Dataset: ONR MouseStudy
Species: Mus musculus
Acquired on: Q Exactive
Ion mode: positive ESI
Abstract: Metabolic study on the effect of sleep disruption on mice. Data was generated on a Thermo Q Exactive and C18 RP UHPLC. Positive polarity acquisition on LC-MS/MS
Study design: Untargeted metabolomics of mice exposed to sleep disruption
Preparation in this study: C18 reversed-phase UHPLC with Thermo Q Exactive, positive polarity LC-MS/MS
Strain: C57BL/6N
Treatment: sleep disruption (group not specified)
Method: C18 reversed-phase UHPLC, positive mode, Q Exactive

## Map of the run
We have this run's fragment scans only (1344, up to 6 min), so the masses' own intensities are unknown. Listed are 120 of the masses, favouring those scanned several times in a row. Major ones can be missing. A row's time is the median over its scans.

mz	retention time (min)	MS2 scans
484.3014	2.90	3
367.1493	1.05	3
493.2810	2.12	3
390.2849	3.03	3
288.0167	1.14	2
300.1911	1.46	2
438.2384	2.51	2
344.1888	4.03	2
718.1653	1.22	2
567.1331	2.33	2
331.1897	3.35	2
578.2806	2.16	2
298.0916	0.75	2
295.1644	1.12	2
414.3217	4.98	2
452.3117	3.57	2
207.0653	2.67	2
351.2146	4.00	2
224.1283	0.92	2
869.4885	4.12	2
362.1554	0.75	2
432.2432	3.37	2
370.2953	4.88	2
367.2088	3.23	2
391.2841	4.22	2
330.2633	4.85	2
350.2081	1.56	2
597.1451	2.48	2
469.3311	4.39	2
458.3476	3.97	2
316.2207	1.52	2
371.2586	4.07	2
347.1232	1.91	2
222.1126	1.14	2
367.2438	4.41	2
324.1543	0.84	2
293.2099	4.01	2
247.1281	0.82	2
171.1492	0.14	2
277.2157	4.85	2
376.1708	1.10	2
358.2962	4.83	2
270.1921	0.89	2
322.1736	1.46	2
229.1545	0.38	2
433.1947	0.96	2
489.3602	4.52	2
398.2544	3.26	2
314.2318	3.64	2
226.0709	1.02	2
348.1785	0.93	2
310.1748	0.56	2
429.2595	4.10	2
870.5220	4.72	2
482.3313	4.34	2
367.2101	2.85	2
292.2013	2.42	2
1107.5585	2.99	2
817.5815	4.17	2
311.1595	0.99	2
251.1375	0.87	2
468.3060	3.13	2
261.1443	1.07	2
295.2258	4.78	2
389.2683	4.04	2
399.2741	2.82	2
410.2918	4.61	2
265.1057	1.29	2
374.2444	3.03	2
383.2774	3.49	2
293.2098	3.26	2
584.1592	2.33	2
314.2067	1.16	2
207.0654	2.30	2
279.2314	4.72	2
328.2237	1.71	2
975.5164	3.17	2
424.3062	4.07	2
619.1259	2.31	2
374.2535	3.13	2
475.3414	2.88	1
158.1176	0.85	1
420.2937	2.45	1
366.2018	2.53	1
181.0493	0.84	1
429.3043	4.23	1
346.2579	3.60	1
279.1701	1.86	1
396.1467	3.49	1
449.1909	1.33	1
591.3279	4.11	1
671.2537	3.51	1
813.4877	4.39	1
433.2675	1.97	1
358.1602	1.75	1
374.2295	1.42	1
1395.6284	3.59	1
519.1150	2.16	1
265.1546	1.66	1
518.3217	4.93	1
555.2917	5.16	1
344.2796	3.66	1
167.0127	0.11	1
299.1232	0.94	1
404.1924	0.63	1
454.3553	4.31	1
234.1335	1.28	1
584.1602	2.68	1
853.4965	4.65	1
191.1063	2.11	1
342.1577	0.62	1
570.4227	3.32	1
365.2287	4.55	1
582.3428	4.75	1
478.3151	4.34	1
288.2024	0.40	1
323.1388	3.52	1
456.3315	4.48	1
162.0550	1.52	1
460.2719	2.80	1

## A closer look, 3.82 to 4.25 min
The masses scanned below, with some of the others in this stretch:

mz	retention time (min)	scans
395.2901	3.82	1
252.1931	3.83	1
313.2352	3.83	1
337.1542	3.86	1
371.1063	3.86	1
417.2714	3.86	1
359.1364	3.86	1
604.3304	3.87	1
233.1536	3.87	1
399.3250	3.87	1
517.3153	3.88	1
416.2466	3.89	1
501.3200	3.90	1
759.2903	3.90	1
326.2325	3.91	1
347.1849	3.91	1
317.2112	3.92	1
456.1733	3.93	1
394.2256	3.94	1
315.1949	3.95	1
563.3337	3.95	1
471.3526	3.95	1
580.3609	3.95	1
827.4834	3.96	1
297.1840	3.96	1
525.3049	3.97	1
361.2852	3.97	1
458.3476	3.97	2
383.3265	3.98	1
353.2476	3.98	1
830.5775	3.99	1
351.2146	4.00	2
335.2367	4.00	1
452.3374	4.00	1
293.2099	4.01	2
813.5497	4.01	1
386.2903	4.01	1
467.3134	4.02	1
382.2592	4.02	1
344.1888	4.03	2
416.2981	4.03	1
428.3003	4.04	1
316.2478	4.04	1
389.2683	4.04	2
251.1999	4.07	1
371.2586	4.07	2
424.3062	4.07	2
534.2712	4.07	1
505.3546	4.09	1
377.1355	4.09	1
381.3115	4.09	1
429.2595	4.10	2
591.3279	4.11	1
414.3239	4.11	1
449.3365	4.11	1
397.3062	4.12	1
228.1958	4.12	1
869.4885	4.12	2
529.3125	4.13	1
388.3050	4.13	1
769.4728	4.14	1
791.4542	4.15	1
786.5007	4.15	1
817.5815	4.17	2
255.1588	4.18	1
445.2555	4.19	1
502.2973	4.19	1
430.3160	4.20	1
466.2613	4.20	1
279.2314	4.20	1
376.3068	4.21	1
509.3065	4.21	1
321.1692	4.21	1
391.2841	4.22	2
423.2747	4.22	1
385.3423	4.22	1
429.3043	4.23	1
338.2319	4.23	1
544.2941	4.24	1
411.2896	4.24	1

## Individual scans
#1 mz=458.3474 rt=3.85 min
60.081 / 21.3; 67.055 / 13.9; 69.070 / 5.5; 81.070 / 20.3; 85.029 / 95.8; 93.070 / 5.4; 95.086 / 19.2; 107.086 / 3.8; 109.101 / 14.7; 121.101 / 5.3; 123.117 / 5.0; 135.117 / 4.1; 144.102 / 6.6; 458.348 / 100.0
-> Lipid: CAR 18:1;O2 (C25H47NO6, [M+H]+).
Assigned peaks:
m/z 60.081 C3H10N+
m/z 67.055 C5H7+
m/z 69.070 C5H9+
m/z 81.070 C6H9+
m/z 85.029 C4H5O2+
m/z 93.070 C7H9+
m/z 95.086 C7H11+
m/z 109.101 C8H13+
m/z 121.101 C9H13+
m/z 123.117 C9H15+
m/z 135.117 C10H15+
m/z 144.102 C7H14NO2+
m/z 458.348 precursor

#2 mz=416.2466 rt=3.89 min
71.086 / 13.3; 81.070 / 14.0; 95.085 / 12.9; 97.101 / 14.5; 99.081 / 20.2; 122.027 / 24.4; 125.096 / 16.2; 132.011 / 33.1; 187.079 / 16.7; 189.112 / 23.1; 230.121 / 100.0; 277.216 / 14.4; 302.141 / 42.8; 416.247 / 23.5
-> Ranked ion formulas (unconfirmed): C21H38NO5S+, score 0.78. If right, neutral C21H37NO5S, [M+H]+. Under C21H38NO5S+: assigned product ions: 302.141 C14H24NO4S+, 277.216 C18H29O2+, 230.121 C11H20NO2S+, 189.112 C9H17O4+, 187.079 C9H15O2S+, 132.011 C4H6NO2S+, 125.096 C8H13O+, 122.027 C3H8NO2S+, 99.081 C6H11O+, 97.101 C7H13+, 95.085 C7H11+, 81.070 C6H9+, 71.086 C5H11+.

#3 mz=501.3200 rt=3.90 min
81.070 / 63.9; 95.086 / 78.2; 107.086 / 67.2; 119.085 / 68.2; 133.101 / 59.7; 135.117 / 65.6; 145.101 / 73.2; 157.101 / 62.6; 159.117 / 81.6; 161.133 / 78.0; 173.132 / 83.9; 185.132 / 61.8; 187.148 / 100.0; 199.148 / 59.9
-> Composition C30H45O6+; not identified further. Confidence 1.00.
Assigned peaks:
m/z 81.070 C6H9+
m/z 95.086 C7H11+
m/z 107.086 C8H11+
m/z 119.085 C9H11+
m/z 133.101 C10H13+
m/z 135.117 C10H15+
m/z 145.101 C11H13+
m/z 157.101 C12H13+
m/z 159.117 C12H15+
m/z 161.133 C12H17+
m/z 173.132 C13H17+
m/z 185.132 C14H17+
m/z 187.148 C14H19+
m/z 199.148 C15H19+

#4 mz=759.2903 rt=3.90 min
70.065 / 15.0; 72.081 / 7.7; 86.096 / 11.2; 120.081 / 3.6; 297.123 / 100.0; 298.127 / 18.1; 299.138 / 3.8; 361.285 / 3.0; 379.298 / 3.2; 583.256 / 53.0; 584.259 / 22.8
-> C39H43N4O12+; most likely C39H42N4O12 as [M+H]+. No structure assigned. This scan alone may not settle the call. Confidence 0.71.
Assigned peaks:
m/z 70.065 C4H8N+
m/z 72.081 C4H10N+
m/z 86.096 C5H12N+
m/z 297.123 C17H17N2O3+
m/z 583.256 C33H35N4O6+

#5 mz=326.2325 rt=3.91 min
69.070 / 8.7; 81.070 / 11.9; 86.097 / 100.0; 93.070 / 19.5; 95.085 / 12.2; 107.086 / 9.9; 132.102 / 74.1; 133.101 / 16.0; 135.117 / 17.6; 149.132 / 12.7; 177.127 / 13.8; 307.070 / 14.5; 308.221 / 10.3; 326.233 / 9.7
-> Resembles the [M+H]+ spectrum of JA-L-Ile (CCC=CCC1C(=O)CCC1CC(=O)NC(C(=O)O)C(C)CC, m/z 324.2169); the precursor differs by +H2. That gives C18H31NO4 ([M+H]+). Treat the relationship as a lead only.
Assigned peaks:
m/z 69.070 C5H9+
m/z 81.070 C6H9+
m/z 86.097 C5H12N+
m/z 93.070 C7H9+
m/z 95.085 C7H11+
m/z 107.086 C8H11+
m/z 132.102 C6H14NO2+
m/z 133.101 C10H13+
m/z 135.117 C10H15+
m/z 149.132 C11H17+
m/z 177.127 C12H17O+
m/z 308.221 C18H30NO3+ (H2O lost)
m/z 326.233 precursor

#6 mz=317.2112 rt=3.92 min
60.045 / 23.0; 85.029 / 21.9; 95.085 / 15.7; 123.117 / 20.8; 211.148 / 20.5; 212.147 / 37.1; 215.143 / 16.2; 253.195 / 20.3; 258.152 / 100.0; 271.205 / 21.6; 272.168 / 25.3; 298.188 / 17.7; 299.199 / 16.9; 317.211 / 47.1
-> Composition C20H29O3+; not identified further. Confidence 0.98.
Assigned peaks:
m/z 85.029 C4H5O2+
m/z 95.085 C7H11+
m/z 123.117 C9H15+
m/z 211.148 C16H19+
m/z 215.143 C15H19O+
m/z 253.195 C19H25+ (CH2O2 + H2O lost)
m/z 271.205 C19H27O+ (CH2O2 lost)
m/z 299.199 C20H27O2+ (H2O lost)
m/z 317.211 precursor
Ranked candidates for C20H30O4 [M+H-H2O]+:
CC(C)C1(O)C=C2C(=O)CC3C(C)(C(=O)O)CCCC3(C)C2CC1, p=14%
not listed, p=86%

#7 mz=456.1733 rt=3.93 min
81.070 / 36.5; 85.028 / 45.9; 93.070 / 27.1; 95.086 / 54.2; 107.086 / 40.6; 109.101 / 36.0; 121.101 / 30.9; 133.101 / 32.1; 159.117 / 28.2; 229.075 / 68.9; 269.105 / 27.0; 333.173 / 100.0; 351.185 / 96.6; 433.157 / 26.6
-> By mass alone: 159.117 C12H15+, 133.101 C10H13+, 121.101 C9H13+, 109.101 C8H13+, 107.086 C8H11+, 95.086 C7H11+, 93.070 C7H9+, 85.028 C4H5O2+, 81.070 C6H9+. Ranked ion formulas (unconfirmed): C18H34NO8S2+, score 0.13.

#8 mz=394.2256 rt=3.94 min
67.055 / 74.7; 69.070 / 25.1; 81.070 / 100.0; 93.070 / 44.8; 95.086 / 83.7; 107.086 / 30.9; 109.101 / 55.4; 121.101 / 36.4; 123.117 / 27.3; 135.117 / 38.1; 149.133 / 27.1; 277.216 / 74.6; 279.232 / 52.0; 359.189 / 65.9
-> C18H36NO6S+; most likely C18H32O6S as [M+NH4]+. No structure assigned. Confidence 0.91. Class: Fatty Acyls.
Assigned peaks:
m/z 67.055 C5H7+
m/z 69.070 C5H9+
m/z 81.070 C6H9+
m/z 93.070 C7H9+
m/z 95.086 C7H11+
m/z 107.086 C8H11+
m/z 109.101 C8H13+
m/z 121.101 C9H13+
m/z 123.117 C9H15+
m/z 135.117 C10H15+
m/z 149.133 C11H17+
m/z 359.189 C18H31O5S+ (H2O + NH3 lost)

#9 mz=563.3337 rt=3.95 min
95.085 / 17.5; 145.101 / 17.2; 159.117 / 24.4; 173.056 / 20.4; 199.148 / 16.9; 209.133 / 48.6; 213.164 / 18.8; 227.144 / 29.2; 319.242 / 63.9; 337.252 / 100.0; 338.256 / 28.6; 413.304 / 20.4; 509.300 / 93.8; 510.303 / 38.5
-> C27H51N2O8S+; most likely C27H50N2O8S as [M+H]+. No structure assigned. This scan alone may not settle the call. Confidence 0.83.
Assigned peaks:
m/z 95.085 C7H11+
m/z 145.101 C11H13+
m/z 159.117 C12H15+
m/z 173.056 C6H9N2O4+
m/z 199.148 C15H19+
m/z 213.164 C16H21+
m/z 227.144 C16H19O+
Ranked candidates for C27H50N2O8S [M+H]+:
C[N+](C)(C)CC(CC(=O)[O-])OC(=O)CCCCCCCC=CCCCCCCCC(=O)NCCS(=O)(=O)O (in silico), p=15%
not listed, p=85%

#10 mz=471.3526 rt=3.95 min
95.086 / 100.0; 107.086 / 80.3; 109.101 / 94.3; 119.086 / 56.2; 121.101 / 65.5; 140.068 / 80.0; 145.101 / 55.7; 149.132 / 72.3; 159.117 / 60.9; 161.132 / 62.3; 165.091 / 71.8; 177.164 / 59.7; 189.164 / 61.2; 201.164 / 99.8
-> By mass alone: 161.132 C12H17+, 159.117 C12H15+, 149.132 C11H17+, 145.101 C11H13+, 121.101 C9H13+, 119.086 C9H11+, 109.101 C8H13+, 107.086 C8H11+, 95.086 C7H11+. Ranked ion formulas (unconfirmed): C24H47N4O5+, score 0.33.

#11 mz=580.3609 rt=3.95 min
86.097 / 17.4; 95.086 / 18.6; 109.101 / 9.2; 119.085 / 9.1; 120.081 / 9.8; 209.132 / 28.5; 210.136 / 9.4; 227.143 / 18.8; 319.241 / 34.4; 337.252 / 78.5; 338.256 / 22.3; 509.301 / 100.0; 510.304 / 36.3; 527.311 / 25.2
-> Appears at about the same time as scan 9, and together they fit one molecule, C27H50N2O8S, as [M+H]+ there and [M+NH4]+ here. From this scan alone: C30H50N3O8+; most likely C30H46N2O8 as [M+NH4]+. No structure assigned. Confidence 0.71.
Assigned peaks:
m/z 86.097 C5H12N+
m/z 95.086 C7H11+
m/z 109.101 C8H13+
m/z 119.085 C9H11+
m/z 120.081 C8H10N+
m/z 209.132 C16H17+
m/z 227.143 C16H19O+
m/z 337.252 C24H33O+
m/z 509.301 C30H41N2O5+
m/z 527.311 C30H43N2O6+ (2 H2O + NH3 lost)

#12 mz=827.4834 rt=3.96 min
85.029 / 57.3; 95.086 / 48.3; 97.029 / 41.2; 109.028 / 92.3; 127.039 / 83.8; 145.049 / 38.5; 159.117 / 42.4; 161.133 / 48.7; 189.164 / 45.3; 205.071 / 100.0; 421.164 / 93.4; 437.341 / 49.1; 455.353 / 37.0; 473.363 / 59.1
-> By mass alone: 161.133 C12H17+, 159.117 C12H15+, 127.039 C6H7O3+, 109.028 C6H5O2+, 97.029 C5H5O2+, 95.086 C7H11+, 85.029 C4H5O2+.

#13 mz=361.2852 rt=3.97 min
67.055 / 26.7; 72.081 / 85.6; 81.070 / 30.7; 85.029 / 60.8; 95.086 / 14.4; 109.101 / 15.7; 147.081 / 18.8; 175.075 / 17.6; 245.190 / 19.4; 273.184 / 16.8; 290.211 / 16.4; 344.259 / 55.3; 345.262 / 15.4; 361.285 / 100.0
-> Best ion formula, uncertain: C22H37N2O2+. Confidence 0.52.
Assigned peaks:
m/z 67.055 C5H7+
m/z 72.081 C4H10N+
m/z 81.070 C6H9+
m/z 85.029 C4H5O2+
m/z 95.086 C7H11+
m/z 109.101 C8H13+
m/z 147.081 C10H11O+
m/z 175.075 C11H11O2+
m/z 245.190 C17H25O+
m/z 273.184 C18H25O2+ (C4H12N2 lost)
m/z 290.211 C18H28NO2+ (C4H9N lost)
m/z 344.259 C22H34NO2+ (NH3 lost)
m/z 361.285 precursor

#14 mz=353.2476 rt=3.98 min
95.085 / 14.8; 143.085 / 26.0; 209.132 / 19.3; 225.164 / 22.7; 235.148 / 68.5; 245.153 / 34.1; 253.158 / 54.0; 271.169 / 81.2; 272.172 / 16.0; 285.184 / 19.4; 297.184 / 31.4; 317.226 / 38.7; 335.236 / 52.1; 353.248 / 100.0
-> Composition C24H33O2+; not identified further. Possibly formed in the source. Confidence 0.99.
Assigned peaks:
m/z 95.085 C7H11+
m/z 143.085 C11H11+
m/z 209.132 C16H17+
m/z 225.164 C17H21+
m/z 235.148 C18H19+
m/z 245.153 C16H21O2+
m/z 253.158 C18H21O+
m/z 271.169 C18H23O2+ (C6H10 lost)
m/z 285.184 C19H25O2+ (C5H8 lost)
m/z 297.184 C20H25O2+ (C4H8 lost)
m/z 317.226 C24H29+ (2 H2O lost)
m/z 335.236 C24H31O+ (H2O lost)
m/z 353.248 precursor

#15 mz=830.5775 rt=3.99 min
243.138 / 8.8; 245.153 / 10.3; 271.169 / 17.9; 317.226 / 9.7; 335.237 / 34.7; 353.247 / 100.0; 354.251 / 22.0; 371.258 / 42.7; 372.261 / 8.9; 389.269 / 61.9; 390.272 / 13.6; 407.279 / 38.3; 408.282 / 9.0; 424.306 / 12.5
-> [2M+NH4]+ of C24H38O5; probably 7-Ketodeoxycholic acid, CC(CCC(=O)O)C1CCC2C3C(=O)CC4CC(O)CCC4(C)C3CC(O)C12C or a near isomer. This ion alone may not settle the call. Confidence 0.82.
Assigned peaks:
m/z 243.138 C16H19O2+
m/z 245.153 C16H21O2+
m/z 271.169 C18H23O2+
m/z 317.226 C24H29+
m/z 335.237 C24H31O+
m/z 353.247 C24H33O2+
m/z 371.258 C24H35O3+
m/z 389.269 C24H37O4+
m/z 407.279 C24H39O5+
m/z 424.306 C24H42NO5+

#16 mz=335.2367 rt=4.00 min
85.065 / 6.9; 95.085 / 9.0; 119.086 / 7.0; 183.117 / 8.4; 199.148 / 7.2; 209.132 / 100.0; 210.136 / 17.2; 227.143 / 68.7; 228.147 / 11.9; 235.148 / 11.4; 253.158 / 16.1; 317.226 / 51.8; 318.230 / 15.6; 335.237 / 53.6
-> Best ion formula, uncertain: C24H31O+. Possibly formed in the source. Confidence 0.85.
Assigned peaks:
m/z 85.065 C5H9O+
m/z 95.085 C7H11+
m/z 119.086 C9H11+
m/z 183.117 C14H15+
m/z 199.148 C15H19+
m/z 209.132 C16H17+
m/z 227.143 C16H19O+
m/z 235.148 C18H19+
m/z 253.158 C18H21O+ (C6H10 lost)
m/z 317.226 C24H29+ (H2O lost)
m/z 335.237 precursor

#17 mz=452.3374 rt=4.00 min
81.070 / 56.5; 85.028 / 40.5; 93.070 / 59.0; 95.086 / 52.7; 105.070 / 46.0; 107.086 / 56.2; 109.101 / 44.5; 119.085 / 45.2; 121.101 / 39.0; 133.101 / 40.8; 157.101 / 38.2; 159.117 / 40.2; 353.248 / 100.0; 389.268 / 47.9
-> Composition C26H46NO5+; not identified further. Confidence 0.99.
Assigned peaks:
m/z 81.070 C6H9+
m/z 85.028 C4H5O2+
m/z 93.070 C7H9+
m/z 95.086 C7H11+
m/z 105.070 C8H9+
m/z 107.086 C8H11+
m/z 109.101 C8H13+
m/z 119.085 C9H11+
m/z 121.101 C9H13+
m/z 133.101 C10H13+
m/z 157.101 C12H13+
m/z 159.117 C12H15+
m/z 353.248 C24H33O2+
m/z 389.268 C24H37O4+

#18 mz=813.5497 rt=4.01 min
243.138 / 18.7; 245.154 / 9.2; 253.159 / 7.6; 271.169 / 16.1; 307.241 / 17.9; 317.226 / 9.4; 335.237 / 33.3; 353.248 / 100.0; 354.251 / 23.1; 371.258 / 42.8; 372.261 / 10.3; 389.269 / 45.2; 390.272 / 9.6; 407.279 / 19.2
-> Elutes with scan 15, and the two masses fit one molecule, C24H38O5, as [2M+NH4]+ there and [2M+H]+ here. The ion is then C48H77O10+.
Assigned peaks:
m/z 243.138 C16H19O2+
m/z 245.154 C16H21O2+
m/z 253.159 C18H21O+
m/z 271.169 C18H23O2+
m/z 307.241 C23H31+
m/z 317.226 C24H29+
m/z 335.237 C24H31O+
m/z 353.248 C24H33O2+
m/z 371.258 C24H35O3+
m/z 389.269 C24H37O4+
m/z 407.279 C24H39O5+

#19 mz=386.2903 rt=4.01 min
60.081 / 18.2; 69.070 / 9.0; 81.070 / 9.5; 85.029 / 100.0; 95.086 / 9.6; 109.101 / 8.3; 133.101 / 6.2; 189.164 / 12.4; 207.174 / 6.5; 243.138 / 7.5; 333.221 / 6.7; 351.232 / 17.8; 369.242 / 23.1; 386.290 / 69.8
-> Fragments are those of a acylcarnitine. Mass fits CAR 14:1;O, C21H39NO5, as [M+H]+. Only the carbons, unsaturation and extra oxygens of the chain are known.
Assigned peaks:
m/z 60.081 C3H10N+
m/z 69.070 C5H9+
m/z 81.070 C6H9+
m/z 85.029 C4H5O2+
m/z 95.086 C7H11+
m/z 109.101 C8H13+
m/z 133.101 C10H13+
m/z 189.164 C14H21+
m/z 207.174 C14H23O+
m/z 386.290 precursor

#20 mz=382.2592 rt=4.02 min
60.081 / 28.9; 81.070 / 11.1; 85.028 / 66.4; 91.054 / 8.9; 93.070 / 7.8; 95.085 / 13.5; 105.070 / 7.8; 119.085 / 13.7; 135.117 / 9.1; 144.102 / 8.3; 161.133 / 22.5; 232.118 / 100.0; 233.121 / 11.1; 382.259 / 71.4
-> Level 3: CAR 14:3;O | C21H35NO5 | [M+H]+.
Assigned peaks:
m/z 60.081 C3H10N+
m/z 81.070 C6H9+
m/z 85.028 C4H5O2+
m/z 91.054 C7H7+
m/z 93.070 C7H9+
m/z 95.085 C7H11+
m/z 105.070 C8H9+
m/z 119.085 C9H11+
m/z 135.117 C10H15+
m/z 144.102 C7H14NO2+
m/z 161.133 C12H17+
m/z 232.118 C10H18NO5+
m/z 382.259 precursor

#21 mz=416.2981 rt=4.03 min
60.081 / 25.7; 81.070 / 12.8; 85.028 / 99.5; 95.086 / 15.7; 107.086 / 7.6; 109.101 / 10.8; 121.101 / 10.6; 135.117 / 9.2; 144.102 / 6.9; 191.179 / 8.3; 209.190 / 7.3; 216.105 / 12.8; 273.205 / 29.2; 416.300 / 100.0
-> [M+H]+ of CAR 15:1;O2, C22H41NO6 (rule-based lipid annotation).
Assigned peaks:
m/z 60.081 C3H10N+
m/z 81.070 C6H9+
m/z 85.028 C4H5O2+
m/z 95.086 C7H11+
m/z 107.086 C8H11+
m/z 109.101 C8H13+
m/z 121.101 C9H13+
m/z 135.117 C10H15+
m/z 144.102 C7H14NO2+
m/z 191.179 C14H23+
m/z 209.190 C14H25O+
m/z 273.205 C15H29O4+
m/z 416.300 precursor

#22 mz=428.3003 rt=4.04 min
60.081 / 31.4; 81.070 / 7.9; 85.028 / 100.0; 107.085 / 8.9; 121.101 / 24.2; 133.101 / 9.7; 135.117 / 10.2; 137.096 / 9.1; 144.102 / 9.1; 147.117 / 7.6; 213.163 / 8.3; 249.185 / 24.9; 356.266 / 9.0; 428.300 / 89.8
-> acylcarnitine; CAR 16:2;O2; C23H41NO6; [M+H]+.
Assigned peaks:
m/z 60.081 C3H10N+
m/z 81.070 C6H9+
m/z 85.028 C4H5O2+
m/z 107.085 C8H11+
m/z 121.101 C9H13+
m/z 133.101 C10H13+
m/z 135.117 C10H15+
m/z 137.096 C9H13O+
m/z 144.102 C7H14NO2+
m/z 147.117 C11H15+
m/z 213.163 C16H21+
m/z 249.185 C16H25O2+
m/z 428.300 precursor

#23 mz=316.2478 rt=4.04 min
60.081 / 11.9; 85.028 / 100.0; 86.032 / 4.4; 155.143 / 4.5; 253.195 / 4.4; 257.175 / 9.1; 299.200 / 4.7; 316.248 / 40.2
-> CAR 10:0, C17H33NO4, [M+H]+ (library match).
Assigned peaks:
m/z 60.081 C3H10N+
m/z 85.028 C4H5O2+
m/z 155.143 C10H19O+
m/z 257.175 C14H25O4+ (C3H9N lost)
m/z 316.248 precursor

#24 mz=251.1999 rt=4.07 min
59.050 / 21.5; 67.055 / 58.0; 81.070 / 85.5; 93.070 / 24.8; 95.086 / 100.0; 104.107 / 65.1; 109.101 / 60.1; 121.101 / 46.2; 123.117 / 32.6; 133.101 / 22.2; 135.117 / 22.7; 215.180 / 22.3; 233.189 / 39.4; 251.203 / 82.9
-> Composition C16H27O2+; not identified further. Confidence 1.00.
Assigned peaks:
m/z 59.050 C3H7O+
m/z 67.055 C5H7+
m/z 81.070 C6H9+
m/z 93.070 C7H9+
m/z 95.086 C7H11+
m/z 109.101 C8H13+
m/z 121.101 C9H13+
m/z 123.117 C9H15+
m/z 133.101 C10H13+
m/z 135.117 C10H15+
m/z 215.180 C16H23+ (2 H2O lost)
m/z 233.189 C16H25O+ (H2O lost)
m/z 251.203 precursor

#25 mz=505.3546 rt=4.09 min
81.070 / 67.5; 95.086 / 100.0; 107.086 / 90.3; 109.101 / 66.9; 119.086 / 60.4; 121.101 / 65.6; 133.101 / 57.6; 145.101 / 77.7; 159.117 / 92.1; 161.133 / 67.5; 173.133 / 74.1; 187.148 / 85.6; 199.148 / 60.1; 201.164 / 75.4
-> C30H49O6+; most likely C30H48O6 as [M+H]+. No structure assigned. Confidence 0.98. Class: Prenol lipids.
Assigned peaks:
m/z 81.070 C6H9+
m/z 95.086 C7H11+
m/z 107.086 C8H11+
m/z 109.101 C8H13+
m/z 119.086 C9H11+
m/z 121.101 C9H13+
m/z 133.101 C10H13+
m/z 145.101 C11H13+
m/z 159.117 C12H15+
m/z 161.133 C12H17+
m/z 173.133 C13H17+
m/z 187.148 C14H19+
m/z 199.148 C15H19+
m/z 201.164 C15H21+
Ranked candidates for C30H48O6 [M+H]+:
Myrianthic acid, CC1CCC2(C(=O)O)CCC3(C)C(=CCC4C5(C)CC(O)C(O)C(C)(CO)C5CCC43C)C2C1(C)O, p=7%
CC1(C)CCC23C(=O)OC4(CCC5C6(C)CC(O)C(O)C(C)(CO)C6CCC5(C)C4(C)CC2O)C3C1, p=5%
not listed, p=88%

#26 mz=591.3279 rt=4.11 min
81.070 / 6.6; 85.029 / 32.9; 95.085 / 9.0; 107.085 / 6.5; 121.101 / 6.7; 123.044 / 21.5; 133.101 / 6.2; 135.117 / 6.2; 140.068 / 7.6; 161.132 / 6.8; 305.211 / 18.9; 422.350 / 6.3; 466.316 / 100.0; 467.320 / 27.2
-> By mass alone: 161.132 C12H17+, 135.117 C10H15+, 133.101 C10H13+, 123.044 C7H7O2+, 121.101 C9H13+, 107.085 C8H11+, 95.085 C7H11+, 85.029 C4H5O2+, 81.070 C6H9+.

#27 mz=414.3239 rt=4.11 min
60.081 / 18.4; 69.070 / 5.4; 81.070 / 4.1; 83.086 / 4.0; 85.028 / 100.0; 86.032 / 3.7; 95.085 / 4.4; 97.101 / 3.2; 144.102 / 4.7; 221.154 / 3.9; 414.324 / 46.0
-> C23H44NO5+; most likely C23H43NO5 as [M+H]+. No structure assigned. Confidence 0.92.
Assigned peaks:
m/z 60.081 C3H10N+
m/z 69.070 C5H9+
m/z 81.070 C6H9+
m/z 85.028 C4H5O2+
m/z 95.085 C7H11+
m/z 144.102 C7H14NO2+
m/z 414.324 precursor

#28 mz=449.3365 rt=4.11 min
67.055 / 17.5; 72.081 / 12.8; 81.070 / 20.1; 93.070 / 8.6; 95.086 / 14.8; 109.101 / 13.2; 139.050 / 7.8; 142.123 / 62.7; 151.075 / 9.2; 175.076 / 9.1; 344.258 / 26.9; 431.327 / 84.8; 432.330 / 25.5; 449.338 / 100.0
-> Best ion formula, uncertain: C26H45N2O4+. Confidence 0.80.
Assigned peaks:
m/z 67.055 C5H7+
m/z 72.081 C4H10N+
m/z 81.070 C6H9+
m/z 93.070 C7H9+
m/z 95.086 C7H11+
m/z 109.101 C8H13+
m/z 139.050 C6H7N2O2+
m/z 142.123 C8H16NO+
m/z 151.075 C9H11O2+
m/z 175.076 C11H11O2+
m/z 344.258 C22H34NO2+
m/z 431.327 C26H43N2O3+ (H2O lost)
m/z 449.338 precursor

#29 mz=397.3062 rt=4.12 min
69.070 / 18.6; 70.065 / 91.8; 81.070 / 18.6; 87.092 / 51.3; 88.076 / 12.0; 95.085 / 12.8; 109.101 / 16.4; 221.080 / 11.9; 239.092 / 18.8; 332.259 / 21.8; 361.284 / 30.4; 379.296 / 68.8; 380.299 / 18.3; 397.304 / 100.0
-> Best ion formula, uncertain: C22H41N2O4+. Confidence 0.73.
Assigned peaks:
m/z 69.070 C5H9+
m/z 70.065 C4H8N+
m/z 81.070 C6H9+
m/z 87.092 C4H11N2+
m/z 88.076 C4H10NO+
m/z 95.085 C7H11+
m/z 109.101 C8H13+
m/z 332.259 C21H34NO2+
m/z 361.284 C22H37N2O2+ (2 H2O lost)
m/z 379.296 C22H39N2O3+ (H2O lost)
m/z 397.304 precursor

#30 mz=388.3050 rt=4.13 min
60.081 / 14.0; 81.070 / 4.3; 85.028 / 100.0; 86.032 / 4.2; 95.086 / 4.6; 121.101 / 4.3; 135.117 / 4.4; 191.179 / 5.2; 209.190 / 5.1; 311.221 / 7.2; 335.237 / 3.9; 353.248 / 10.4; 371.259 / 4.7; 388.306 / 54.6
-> Level 3: CAR 14:0;O | C21H41NO5 | [M+H]+. Only the carbons, unsaturation and extra oxygens of the chain are known.
Assigned peaks:
m/z 60.081 C3H10N+
m/z 81.070 C6H9+
m/z 85.028 C4H5O2+
m/z 95.086 C7H11+
m/z 121.101 C9H13+
m/z 135.117 C10H15+
m/z 191.179 C14H23+
m/z 209.190 C14H25O+
m/z 311.221 C18H31O4+
m/z 388.306 precursor

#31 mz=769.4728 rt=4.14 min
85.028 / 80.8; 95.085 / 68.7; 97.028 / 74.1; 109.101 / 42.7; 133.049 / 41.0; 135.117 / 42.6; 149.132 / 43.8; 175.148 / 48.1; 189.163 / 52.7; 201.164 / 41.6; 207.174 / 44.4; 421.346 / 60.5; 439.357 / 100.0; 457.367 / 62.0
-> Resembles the [M+H]+ spectrum of Cauloside C (CC1(C)CCC2(C(=O)O)CCC3(C)C(=CCC4C5(C)CCC(OC6OCC(O)C(O)C6OC6OC(CO)C(O)C(O)C6O)C(C)(CO)C5CCC43C)C2C1, m/z 767.4576); the precursor differs by +H2. Likely C41H68O13, observed as [M+H]+. Treat the relationship as a lead only.
Assigned peaks:
m/z 85.028 C4H5O2+
m/z 95.085 C7H11+
m/z 97.028 C5H5O2+
m/z 109.101 C8H13+
m/z 133.049 C5H9O4+
m/z 135.117 C10H15+
m/z 149.132 C11H17+
m/z 175.148 C13H19+
m/z 189.163 C14H21+
m/z 201.164 C15H21+
m/z 207.174 C14H23O+
m/z 439.357 C30H47O2+
m/z 457.367 C30H49O3+

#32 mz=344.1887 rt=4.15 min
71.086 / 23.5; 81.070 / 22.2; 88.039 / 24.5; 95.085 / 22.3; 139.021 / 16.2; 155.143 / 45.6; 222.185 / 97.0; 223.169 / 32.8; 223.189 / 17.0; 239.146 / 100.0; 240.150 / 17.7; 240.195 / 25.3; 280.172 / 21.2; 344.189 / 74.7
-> C17H30NO4S+; most likely C17H29NO4S as [M+H]+. No structure assigned. Confidence 0.78. Class: Carboxylic acids and derivatives.
Assigned peaks:
m/z 71.086 C5H11+
m/z 81.070 C6H9+
m/z 88.039 C3H6NO2+
m/z 95.085 C7H11+
m/z 139.021 C7H7OS+
m/z 155.143 C10H19O+
m/z 222.185 C14H24NO+
m/z 223.169 C14H23O2+
m/z 239.146 C14H23OS+
m/z 240.195 C14H26NO2+
m/z 280.172 C16H26NOS+ (CH2O2 + H2O lost)
m/z 344.189 precursor

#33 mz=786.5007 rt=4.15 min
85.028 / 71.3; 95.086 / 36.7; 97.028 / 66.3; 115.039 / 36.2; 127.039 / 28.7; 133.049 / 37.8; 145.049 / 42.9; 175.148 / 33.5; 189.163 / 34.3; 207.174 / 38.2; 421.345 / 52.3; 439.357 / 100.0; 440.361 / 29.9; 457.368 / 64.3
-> Appears at about the same time as scan 31, and the two masses fit one molecule, C41H68O13, as [M+H]+ there and [M+NH4]+ here. That would make the ion C41H72NO13+.
Assigned peaks:
m/z 85.028 C4H5O2+
m/z 95.086 C7H11+
m/z 97.028 C5H5O2+
m/z 115.039 C5H7O3+
m/z 127.039 C6H7O3+
m/z 133.049 C5H9O4+
m/z 145.049 C6H9O4+
m/z 175.148 C13H19+
m/z 189.163 C14H21+
m/z 207.174 C14H23O+
m/z 421.345 C30H45O+
m/z 439.357 C30H47O2+
m/z 457.368 C30H49O3+

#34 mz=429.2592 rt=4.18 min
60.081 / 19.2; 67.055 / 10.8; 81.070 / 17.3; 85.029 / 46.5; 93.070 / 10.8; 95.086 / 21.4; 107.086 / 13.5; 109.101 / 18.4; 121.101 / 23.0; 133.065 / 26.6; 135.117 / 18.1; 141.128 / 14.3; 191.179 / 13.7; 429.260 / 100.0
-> C24H38NaO5+; most likely C24H38O5 as [M+Na]+. No structure assigned. Confidence 0.90.
Assigned peaks:
m/z 67.055 C5H7+
m/z 81.070 C6H9+
m/z 85.029 C4H5O2+
m/z 93.070 C7H9+
m/z 95.086 C7H11+
m/z 107.086 C8H11+
m/z 109.101 C8H13+
m/z 121.101 C9H13+
m/z 133.065 C9H9O+
m/z 135.117 C10H15+
m/z 141.128 C9H17O+
m/z 191.179 C14H23+
m/z 429.260 precursor
Ranked candidates for C24H38O5 [M+Na]+:
3-Dehydrocholic acid, CC(CCC(=O)O)C1CCC2C3C(O)CC4CC(=O)CCC4(C)C3CC(O)C12C, p=14%
Alfaprostol, COC(=O)CCCC=CCC1C(O)CC(O)C1C#CC(O)CCC1CCCCC1, p=11%
3alpha,6beta,7beta-Trihydroxy-5beta-chol-22-en-24-oic Acid, CC(C=CC(=O)O)C1CCC2C3C(O)C(O)C4CC(O)CCC4(C)C3CCC12C, p=5%
not listed, p=70%

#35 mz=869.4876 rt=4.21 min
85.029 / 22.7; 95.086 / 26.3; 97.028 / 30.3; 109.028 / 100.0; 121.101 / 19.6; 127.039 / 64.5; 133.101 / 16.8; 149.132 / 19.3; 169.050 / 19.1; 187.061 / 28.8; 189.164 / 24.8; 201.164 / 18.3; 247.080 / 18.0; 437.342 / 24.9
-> C45H73O16+; most likely C45H72O16 as [M+H]+. No structure assigned. Confidence 0.98.
Assigned peaks:
m/z 85.029 C4H5O2+
m/z 95.086 C7H11+
m/z 97.028 C5H5O2+
m/z 109.028 C6H5O2+
m/z 121.101 C9H13+
m/z 127.039 C6H7O3+
m/z 133.101 C10H13+
m/z 149.132 C11H17+
m/z 169.050 C8H9O4+
m/z 187.061 C8H11O5+
m/z 189.164 C14H21+
m/z 201.164 C15H21+
m/z 247.080 C10H15O7+
m/z 437.342 C30H45O2+

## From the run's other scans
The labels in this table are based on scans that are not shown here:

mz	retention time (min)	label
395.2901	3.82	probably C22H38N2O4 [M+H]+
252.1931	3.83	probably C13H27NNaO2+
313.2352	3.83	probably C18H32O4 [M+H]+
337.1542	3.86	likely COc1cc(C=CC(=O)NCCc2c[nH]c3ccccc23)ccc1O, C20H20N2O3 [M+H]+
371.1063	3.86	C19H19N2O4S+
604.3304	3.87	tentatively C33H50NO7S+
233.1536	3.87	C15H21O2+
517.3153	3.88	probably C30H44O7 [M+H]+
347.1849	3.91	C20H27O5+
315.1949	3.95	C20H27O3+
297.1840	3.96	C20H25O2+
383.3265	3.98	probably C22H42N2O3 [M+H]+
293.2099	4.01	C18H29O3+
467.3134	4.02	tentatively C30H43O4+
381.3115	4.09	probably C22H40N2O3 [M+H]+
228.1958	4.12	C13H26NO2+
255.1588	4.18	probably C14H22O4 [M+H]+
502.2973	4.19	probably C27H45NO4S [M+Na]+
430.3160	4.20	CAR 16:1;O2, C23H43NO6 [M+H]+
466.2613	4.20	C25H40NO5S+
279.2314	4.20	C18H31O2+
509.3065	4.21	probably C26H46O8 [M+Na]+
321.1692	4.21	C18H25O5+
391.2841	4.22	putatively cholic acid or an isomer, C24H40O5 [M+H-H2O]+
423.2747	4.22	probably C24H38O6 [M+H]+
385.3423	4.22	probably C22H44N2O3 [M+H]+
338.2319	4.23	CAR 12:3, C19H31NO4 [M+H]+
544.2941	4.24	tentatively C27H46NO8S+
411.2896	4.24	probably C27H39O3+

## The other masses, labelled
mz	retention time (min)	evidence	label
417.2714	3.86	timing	probably [M+Na]+ of the molecule that gives 395.2901 (C22H38N2O4)
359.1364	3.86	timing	probably [M+Na]+ of the molecule that gives 337.1542 (likely COc1cc(C=CC(=O)NCCc2c[nH]c3ccccc23)ccc1O)
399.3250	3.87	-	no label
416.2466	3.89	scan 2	no label
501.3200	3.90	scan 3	C30H45O6+
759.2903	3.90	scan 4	probably C39H42N4O12 [M+H]+
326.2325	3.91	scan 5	probably C18H31NO4 [M+H]+
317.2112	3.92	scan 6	C20H29O3+
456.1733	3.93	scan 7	no label
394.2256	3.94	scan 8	probably C18H32O6S [M+NH4]+
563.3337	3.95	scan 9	probably C27H50N2O8S [M+H]+
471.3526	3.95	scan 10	no label
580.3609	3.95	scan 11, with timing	probably C30H46N2O8 [M+NH4]+, though it may just be [M+NH4]+ of the molecule that gives 563.3337 (C27H50N2O8S)
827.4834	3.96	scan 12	no label
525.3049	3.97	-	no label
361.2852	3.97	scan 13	tentatively C22H37N2O2+
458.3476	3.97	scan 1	CAR 18:1;O2, C25H47NO6 [M+H]+
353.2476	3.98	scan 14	C24H33O2+
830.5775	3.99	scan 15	likely 7-Ketodeoxycholic acid or an isomer, C24H38O5 [2M+NH4]+
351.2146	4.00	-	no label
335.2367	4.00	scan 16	tentatively C24H31O+
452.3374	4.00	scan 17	C26H46NO5+
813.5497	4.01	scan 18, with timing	probably [2M+H]+ of the molecule that gives 830.5775 (likely 7-Ketodeoxycholic acid or an isomer)
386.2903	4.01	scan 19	CAR 14:1;O, C21H39NO5 [M+H]+
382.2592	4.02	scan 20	CAR 14:3;O, C21H35NO5 [M+H]+
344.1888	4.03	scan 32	probably C17H29NO4S [M+H]+
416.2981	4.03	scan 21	CAR 15:1;O2, C22H41NO6 [M+H]+
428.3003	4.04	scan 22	CAR 16:2;O2, C23H41NO6 [M+H]+
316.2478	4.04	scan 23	putatively CAR 10:0, C17H33NO4 [M+H]+
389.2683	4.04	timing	probably [M+H-H2O]+ of the molecule that gives 830.5775 (likely 7-Ketodeoxycholic acid or an isomer)
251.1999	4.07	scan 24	C16H27O2+
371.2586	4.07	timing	probably [M+H-2H2O]+ of the molecule that gives 830.5775 (likely 7-Ketodeoxycholic acid or an isomer)
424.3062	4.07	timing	probably [M+NH4]+ of the molecule that gives 830.5775 (likely 7-Ketodeoxycholic acid or an isomer)
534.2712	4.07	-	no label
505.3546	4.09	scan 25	probably C30H48O6 [M+H]+
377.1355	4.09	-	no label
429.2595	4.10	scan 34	probably C24H38O5 [M+Na]+
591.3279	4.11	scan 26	no label
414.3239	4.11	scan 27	probably C23H43NO5 [M+H]+
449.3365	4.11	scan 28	tentatively C26H45N2O4+
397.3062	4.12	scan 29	tentatively C22H41N2O4+
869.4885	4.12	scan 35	probably C45H72O16 [M+H]+
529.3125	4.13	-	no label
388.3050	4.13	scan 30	CAR 14:0;O, C21H41NO5 [M+H]+
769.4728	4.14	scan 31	probably C41H68O13 [M+H]+
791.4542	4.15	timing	probably [M+Na]+ of the molecule that gives 769.4728 (C41H68O13)
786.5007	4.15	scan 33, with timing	probably [M+NH4]+ of the molecule that gives 769.4728 (C41H68O13)
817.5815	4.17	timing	probably [2M+H]+ of the molecule that gives 391.2841 (putatively cholic acid or an isomer)
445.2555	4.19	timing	probably [M+Na]+ of the molecule that gives 423.2747 (C24H38O6)
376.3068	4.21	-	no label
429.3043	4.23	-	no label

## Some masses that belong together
- At 3.82 min, 2 masses probably come from one molecule, C22H38N2O4: 395.2901 [M+H]+ and 417.2714 [M+Na]+.
- At 3.86 min, 2 masses probably come from one molecule, likely COc1cc(C=CC(=O)NCCc2c[nH]c3ccccc23)ccc1O (C20H20N2O3): 337.1542 [M+H]+ and 359.1364 [M+Na]+.
- At 3.99 min, 5 masses probably come from one molecule, likely 7-Ketodeoxycholic acid or an isomer (C24H38O5): 830.5775 [2M+NH4]+, 424.3062 [M+NH4]+, 389.2683 [M+H-H2O]+, 371.2586 [M+H-2H2O]+ and 813.5497 [2M+H]+.
- At 4.14 min, 3 masses probably come from one molecule, C41H68O13: 769.4728 [M+H]+, 791.4542 [M+Na]+ and 786.5007 [M+NH4]+.
- At 4.22 min, 2 masses probably come from one molecule, putatively cholic acid or an isomer (C24H40O5): 391.2841 [M+H-H2O]+ and 817.5815 [2M+H]+.
- At 4.22 min, 2 masses probably come from one molecule, C24H38O6: 423.2747 [M+H]+ and 445.2555 [M+Na]+.